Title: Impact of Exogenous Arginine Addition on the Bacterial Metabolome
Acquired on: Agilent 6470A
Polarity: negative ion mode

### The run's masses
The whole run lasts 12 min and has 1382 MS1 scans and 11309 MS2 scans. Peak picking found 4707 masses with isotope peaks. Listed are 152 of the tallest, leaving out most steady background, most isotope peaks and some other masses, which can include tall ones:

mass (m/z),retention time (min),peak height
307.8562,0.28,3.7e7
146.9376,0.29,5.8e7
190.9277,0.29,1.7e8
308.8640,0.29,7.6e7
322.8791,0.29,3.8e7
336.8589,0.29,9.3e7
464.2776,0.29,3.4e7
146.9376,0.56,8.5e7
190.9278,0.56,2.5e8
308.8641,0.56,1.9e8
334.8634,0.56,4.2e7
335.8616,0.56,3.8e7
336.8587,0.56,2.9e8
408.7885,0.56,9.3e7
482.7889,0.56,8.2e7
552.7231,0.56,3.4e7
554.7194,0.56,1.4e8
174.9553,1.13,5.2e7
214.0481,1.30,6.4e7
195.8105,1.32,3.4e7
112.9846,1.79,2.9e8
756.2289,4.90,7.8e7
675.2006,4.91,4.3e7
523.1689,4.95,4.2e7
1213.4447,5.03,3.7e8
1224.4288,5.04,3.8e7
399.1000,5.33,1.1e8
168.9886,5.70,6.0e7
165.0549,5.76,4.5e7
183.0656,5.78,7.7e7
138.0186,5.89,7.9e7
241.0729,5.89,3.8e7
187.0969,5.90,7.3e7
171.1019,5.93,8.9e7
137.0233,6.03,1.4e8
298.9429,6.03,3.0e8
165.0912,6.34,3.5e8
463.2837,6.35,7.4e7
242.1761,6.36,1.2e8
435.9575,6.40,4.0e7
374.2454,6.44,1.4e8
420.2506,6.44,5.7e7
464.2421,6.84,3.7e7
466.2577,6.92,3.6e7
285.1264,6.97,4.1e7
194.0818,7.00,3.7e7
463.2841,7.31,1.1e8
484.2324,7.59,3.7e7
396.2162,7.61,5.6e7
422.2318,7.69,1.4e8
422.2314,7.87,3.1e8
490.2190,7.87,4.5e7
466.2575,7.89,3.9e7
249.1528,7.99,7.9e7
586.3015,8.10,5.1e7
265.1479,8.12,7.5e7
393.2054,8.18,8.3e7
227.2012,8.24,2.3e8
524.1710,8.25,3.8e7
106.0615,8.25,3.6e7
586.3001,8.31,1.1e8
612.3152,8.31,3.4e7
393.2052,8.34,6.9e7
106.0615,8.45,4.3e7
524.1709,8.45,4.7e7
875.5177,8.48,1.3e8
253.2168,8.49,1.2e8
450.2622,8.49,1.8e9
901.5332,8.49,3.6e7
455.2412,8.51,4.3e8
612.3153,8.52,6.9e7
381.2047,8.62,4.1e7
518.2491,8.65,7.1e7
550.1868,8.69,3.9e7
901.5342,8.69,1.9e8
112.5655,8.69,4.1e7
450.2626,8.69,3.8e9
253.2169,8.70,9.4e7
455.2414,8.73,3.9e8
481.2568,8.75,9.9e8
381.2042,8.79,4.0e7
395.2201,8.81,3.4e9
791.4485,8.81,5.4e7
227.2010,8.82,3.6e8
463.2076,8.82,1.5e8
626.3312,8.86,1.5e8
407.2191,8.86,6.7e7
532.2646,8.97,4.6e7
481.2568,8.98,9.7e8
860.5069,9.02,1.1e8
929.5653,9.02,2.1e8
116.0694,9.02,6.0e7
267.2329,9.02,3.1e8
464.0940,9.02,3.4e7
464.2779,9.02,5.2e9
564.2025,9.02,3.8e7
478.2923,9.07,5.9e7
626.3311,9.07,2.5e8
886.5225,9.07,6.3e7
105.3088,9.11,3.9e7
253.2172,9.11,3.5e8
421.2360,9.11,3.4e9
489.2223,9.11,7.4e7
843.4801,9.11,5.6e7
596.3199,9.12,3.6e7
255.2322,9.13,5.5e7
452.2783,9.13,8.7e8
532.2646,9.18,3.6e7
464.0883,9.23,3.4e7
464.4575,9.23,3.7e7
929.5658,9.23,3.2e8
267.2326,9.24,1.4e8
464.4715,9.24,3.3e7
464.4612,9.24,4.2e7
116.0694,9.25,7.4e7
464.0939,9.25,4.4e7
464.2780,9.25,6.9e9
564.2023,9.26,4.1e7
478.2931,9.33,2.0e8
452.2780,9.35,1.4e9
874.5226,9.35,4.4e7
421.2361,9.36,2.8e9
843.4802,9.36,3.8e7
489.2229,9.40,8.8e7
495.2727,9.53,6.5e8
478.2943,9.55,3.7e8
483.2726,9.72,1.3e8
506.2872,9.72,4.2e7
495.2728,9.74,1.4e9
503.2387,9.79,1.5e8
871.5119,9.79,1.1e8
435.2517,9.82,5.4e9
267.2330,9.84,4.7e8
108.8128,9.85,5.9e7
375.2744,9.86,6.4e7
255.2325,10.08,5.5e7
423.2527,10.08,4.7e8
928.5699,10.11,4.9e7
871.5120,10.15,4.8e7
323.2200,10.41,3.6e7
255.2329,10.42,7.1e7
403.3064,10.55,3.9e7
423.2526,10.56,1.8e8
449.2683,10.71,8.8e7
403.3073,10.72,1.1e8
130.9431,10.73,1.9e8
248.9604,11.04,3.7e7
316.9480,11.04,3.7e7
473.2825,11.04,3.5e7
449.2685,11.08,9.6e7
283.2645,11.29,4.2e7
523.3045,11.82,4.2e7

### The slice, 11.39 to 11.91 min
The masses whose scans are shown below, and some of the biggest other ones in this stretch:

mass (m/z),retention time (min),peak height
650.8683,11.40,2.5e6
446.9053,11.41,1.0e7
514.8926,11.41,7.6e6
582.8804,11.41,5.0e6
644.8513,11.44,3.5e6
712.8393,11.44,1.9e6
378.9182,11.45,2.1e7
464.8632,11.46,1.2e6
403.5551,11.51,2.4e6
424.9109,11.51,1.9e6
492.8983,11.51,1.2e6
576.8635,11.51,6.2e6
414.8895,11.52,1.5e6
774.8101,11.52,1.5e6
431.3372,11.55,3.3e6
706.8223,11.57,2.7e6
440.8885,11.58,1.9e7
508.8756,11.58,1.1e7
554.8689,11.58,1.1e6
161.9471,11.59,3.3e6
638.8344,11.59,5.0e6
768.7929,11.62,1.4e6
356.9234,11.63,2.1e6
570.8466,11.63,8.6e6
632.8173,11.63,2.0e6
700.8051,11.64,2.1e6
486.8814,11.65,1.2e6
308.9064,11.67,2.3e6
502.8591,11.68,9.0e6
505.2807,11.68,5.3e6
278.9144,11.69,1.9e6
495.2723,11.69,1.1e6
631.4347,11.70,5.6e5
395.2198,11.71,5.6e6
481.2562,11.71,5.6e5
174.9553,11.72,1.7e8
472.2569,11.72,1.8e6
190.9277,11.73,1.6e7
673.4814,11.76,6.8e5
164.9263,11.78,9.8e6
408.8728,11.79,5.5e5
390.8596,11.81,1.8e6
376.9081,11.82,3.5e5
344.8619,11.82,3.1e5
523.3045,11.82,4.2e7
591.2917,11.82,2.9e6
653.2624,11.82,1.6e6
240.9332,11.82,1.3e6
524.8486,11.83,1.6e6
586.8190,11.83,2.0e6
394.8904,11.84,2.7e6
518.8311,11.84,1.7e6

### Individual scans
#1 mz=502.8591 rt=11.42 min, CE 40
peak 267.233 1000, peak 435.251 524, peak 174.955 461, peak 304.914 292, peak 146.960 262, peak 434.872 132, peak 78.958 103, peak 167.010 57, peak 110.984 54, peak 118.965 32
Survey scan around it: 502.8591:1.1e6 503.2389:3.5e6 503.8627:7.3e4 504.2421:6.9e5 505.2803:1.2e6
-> Likely inorganic or metal-containing ion. This scan alone may not settle the call. The spectrum may be mixed.

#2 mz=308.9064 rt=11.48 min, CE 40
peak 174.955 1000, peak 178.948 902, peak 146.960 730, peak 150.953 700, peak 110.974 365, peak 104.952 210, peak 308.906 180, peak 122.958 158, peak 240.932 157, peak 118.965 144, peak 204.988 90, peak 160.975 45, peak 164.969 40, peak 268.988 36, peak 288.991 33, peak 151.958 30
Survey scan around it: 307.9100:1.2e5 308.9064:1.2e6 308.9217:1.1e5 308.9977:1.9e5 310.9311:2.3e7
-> Likely inorganic or metal-containing ion.

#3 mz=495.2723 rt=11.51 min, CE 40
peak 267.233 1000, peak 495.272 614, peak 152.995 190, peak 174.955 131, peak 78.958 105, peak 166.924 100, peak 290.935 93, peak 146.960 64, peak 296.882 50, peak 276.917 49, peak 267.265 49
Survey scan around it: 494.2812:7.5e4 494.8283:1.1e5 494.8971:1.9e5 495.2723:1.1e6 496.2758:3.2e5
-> The ion is C23H44O9P-. Likely class: Glycerophospholipids.
Peak assignments:
  78.958: O3P-
  152.995: C3H6O5P-
  267.233: C17H31O2-
  495.272: C23H44O9P- precursor

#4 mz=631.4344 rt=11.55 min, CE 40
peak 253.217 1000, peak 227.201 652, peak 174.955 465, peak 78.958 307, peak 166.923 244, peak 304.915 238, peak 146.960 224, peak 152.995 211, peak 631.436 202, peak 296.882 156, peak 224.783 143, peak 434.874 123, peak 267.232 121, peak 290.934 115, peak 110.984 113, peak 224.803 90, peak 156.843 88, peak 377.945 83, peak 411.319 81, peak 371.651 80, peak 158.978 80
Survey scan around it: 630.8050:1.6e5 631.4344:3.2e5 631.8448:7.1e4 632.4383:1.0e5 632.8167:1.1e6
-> Level 3: PA 14:0_17:1 | C34H65O8P | [M-H]-.
Peak assignments:
  78.958: O3P-
  110.984: CH4O4P-
  152.995: C3H6O5P-
  227.201: C14H27O2-
  253.217: C16H29O2-
  267.232: C17H31O2-
  411.319: C21H48O5P-
  631.436: C34H64O8P- precursor

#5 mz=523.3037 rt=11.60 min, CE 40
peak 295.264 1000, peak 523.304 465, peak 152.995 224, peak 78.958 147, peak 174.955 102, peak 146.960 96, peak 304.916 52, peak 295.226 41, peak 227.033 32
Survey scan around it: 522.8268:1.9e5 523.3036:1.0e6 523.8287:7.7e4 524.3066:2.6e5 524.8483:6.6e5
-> lysophosphatidylglycerol; LPG 19:1; C25H49O9P; [M-H]-. The chain is known only by its carbons and double bonds.
Peak assignments:
  78.958: O3P-
  152.995: C3H6O5P-
  295.226: C18H31O3-
  295.264: C19H35O2-
  523.304: C25H48O9P- precursor

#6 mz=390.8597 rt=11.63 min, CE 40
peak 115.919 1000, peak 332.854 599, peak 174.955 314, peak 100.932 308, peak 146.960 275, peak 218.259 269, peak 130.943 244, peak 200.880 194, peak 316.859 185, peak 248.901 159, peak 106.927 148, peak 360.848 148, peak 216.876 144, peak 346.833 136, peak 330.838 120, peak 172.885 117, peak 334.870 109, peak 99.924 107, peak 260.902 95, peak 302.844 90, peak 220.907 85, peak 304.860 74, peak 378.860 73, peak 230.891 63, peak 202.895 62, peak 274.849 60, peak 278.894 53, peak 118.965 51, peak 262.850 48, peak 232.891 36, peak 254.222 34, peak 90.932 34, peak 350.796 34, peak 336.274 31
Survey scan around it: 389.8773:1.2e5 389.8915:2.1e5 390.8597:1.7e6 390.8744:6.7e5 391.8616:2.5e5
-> Likely inorganic or metal-containing ion.

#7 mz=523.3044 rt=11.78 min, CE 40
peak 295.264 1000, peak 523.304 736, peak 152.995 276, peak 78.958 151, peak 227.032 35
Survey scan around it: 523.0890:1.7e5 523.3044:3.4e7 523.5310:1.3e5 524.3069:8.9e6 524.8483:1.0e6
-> lysophosphatidylglycerol; LPG 19:1; C25H49O9P; [M-H]-. Double-bond position and branching are not determined.
Peak assignments:
  78.958: O3P-
  152.995: C3H6O5P-
  295.264: C19H35O2-
  523.304: C25H48O9P- precursor

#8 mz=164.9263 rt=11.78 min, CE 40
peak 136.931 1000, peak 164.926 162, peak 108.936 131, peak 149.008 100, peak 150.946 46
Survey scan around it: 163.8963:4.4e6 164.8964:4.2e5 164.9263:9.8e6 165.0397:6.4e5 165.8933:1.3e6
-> Likely inorganic or metal-containing ion.

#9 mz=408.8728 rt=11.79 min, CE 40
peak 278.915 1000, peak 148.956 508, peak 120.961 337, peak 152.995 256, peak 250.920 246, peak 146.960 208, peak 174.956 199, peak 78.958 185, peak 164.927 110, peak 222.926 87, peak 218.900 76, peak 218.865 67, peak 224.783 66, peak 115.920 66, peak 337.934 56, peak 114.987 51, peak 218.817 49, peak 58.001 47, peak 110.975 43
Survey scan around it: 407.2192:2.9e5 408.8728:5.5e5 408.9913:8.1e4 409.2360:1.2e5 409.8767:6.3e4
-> Likely inorganic or metal-containing ion.

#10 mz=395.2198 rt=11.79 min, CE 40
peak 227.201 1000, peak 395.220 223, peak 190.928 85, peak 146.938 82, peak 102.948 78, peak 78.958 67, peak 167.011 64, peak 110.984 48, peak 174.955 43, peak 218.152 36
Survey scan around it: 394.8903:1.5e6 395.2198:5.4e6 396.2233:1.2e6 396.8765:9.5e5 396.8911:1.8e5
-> Ion C18H36O7P-, likely [M-H]- of C18H37O7P; structure open. Likely class: Glycerophospholipids.
Peak assignments:
  78.958: O3P-
  110.984: CH4O4P-
  167.011: C4H8O5P-
  227.201: C14H27O2- loss of C4H9O5P
  395.220: C18H36O7P- precursor
Chance of each structure for C18H37O7P [M-H]-:
  CCCCCCCCCCCCCC(=O)OCC(O)COP(=O)(O)OC (in silico), p=14%
  (2-methoxy-3-phosphonooxypropyl) tetradecanoate, CCCCCCCCCCCCCC(=O)OCC(COP(=O)(O)O)OC, p=5%
  CCCCCCCCCCCCCC(=O)OC(CO)COP(=O)(O)OC (in silico), p=4%
  something else, p=77%

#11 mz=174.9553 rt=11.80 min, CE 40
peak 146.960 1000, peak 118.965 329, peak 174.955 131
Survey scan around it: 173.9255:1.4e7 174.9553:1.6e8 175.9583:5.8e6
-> Likely inorganic or metal-containing ion. This scan alone may not settle the call.

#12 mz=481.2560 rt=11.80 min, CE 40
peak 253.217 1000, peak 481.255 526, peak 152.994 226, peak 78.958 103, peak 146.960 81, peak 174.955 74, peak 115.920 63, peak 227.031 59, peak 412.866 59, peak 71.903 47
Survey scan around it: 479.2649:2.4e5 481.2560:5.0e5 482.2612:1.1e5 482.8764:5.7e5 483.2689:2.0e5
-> Lipid: LPG 16:1 (C22H43O9P, [M-H]-). Double-bond position and branching are not determined.
Peak assignments:
  78.958: O3P-
  152.994: C3H6O5P-
  227.031: C6H12O7P-
  253.217: C16H29O2-
  481.255: C22H42O9P- precursor

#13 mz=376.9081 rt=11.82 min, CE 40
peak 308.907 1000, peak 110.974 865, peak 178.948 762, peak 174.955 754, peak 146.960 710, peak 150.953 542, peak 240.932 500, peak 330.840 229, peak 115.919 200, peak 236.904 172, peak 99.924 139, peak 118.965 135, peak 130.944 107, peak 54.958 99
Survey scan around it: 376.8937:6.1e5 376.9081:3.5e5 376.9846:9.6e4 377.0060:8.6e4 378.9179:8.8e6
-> Likely inorganic or metal-containing ion. The spectrum may be mixed.

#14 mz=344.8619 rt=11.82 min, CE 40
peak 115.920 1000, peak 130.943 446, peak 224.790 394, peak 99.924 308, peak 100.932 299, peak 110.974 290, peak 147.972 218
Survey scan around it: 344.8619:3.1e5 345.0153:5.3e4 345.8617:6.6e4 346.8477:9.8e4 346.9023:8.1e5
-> Likely inorganic or metal-containing ion.

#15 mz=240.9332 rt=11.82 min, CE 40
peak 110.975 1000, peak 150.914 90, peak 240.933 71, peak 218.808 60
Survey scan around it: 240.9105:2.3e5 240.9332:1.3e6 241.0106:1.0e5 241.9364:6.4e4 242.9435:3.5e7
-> Likely inorganic or metal-containing ion.

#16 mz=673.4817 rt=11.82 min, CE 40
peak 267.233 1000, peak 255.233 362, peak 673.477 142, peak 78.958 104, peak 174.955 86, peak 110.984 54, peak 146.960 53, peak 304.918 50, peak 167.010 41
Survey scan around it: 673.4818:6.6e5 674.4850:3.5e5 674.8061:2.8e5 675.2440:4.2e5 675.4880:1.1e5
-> Ion C37H70O8P-, likely [M-H]- of C37H71O8P; structure open. Likely class: Glycerophospholipids.
Peak assignments:
  78.958: O3P-
  110.984: CH4O4P-
  167.010: C4H8O5P-
  255.233: C16H31O2-
  267.233: C17H31O2-
  673.477: C37H70O8P- precursor
Chance of each structure for C37H71O8P [M-H]-:
  CCCCCCCC=CCCCCCCCC(=O)OC(COC(=O)CCCCCCCCCCCCCCC)COP(=O)(O)OC, p=16%
  something else, p=84%

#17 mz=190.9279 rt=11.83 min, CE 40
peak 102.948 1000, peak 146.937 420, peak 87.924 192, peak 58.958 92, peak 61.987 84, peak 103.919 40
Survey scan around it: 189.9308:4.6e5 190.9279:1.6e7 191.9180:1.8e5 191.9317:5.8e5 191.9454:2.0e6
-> Likely inorganic or metal-containing ion.

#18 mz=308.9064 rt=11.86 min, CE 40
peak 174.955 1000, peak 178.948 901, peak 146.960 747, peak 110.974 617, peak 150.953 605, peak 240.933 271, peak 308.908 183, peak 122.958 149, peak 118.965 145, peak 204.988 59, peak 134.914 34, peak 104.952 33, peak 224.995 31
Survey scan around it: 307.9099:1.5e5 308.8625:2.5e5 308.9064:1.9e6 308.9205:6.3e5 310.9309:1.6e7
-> Likely inorganic or metal-containing ion.

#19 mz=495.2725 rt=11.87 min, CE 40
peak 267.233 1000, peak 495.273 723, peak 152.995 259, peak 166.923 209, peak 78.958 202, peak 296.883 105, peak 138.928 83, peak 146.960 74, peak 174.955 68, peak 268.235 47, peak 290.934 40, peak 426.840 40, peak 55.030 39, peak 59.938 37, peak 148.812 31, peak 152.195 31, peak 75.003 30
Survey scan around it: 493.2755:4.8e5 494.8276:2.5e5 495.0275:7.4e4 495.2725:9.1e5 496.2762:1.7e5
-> The ion is C23H44O9P-. Likely class: Glycerophospholipids.
Peak assignments:
  78.958: O3P-
  152.995: C3H6O5P-
  267.233: C17H31O2-
  495.273: C23H44O9P- precursor

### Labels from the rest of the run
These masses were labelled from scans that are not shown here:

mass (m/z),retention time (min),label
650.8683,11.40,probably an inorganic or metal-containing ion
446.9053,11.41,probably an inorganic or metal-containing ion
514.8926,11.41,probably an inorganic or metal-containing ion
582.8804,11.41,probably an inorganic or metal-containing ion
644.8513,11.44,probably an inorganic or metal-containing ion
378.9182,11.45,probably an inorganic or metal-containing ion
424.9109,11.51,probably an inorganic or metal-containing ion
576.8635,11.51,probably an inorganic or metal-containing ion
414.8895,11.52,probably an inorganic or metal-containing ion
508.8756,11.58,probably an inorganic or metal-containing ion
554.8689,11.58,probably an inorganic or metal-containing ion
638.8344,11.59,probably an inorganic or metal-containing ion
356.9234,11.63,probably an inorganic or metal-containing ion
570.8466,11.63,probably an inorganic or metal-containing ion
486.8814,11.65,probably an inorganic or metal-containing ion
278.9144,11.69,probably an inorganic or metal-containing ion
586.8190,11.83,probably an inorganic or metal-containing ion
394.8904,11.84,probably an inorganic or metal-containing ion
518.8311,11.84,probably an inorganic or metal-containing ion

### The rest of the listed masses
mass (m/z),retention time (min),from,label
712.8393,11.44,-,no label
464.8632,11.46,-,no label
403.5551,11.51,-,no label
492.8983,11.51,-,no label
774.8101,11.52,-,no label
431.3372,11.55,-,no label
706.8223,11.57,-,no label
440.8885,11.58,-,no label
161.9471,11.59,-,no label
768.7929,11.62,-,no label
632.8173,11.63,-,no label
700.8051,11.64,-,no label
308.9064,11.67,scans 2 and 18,probably an inorganic or metal-containing ion
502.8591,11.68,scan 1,probably an inorganic or metal-containing ion
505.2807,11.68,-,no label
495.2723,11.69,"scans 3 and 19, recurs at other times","C23H44O9P- (perhaps background, or a peak's tail)"
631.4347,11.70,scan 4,"PA 14:0_17:1, C34H65O8P [M-H]-"
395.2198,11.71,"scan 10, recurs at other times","probably C18H37O7P [M-H]- (perhaps background, or a peak's tail)"
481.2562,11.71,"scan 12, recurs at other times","LPG 16:1, C22H43O9P [M-H]- (perhaps background, or a peak's tail)"
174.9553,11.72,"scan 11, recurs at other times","probably an inorganic or metal-containing ion (perhaps background, or a peak's tail)"
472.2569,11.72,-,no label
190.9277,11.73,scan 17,probably an inorganic or metal-containing ion
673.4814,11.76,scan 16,probably C37H71O8P [M-H]-
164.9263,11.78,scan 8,probably an inorganic or metal-containing ion
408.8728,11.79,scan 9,probably an inorganic or metal-containing ion
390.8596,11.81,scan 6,probably an inorganic or metal-containing ion
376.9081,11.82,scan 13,probably an inorganic or metal-containing ion
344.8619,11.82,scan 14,probably an inorganic or metal-containing ion
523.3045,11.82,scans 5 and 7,"LPG 19:1, C25H49O9P [M-H]-"
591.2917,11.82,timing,probably [M-H+HCOONa]- of the molecule that gives 523.3045 (LPG 19:1)
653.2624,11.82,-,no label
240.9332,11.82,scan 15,probably an inorganic or metal-containing ion
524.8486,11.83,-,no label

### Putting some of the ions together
- At 11.82 min, 2 masses probably come from one molecule, LPG 19:1 (C25H49O9P): 523.3045 [M-H]- and 591.2917 [M-H+HCOONa]-.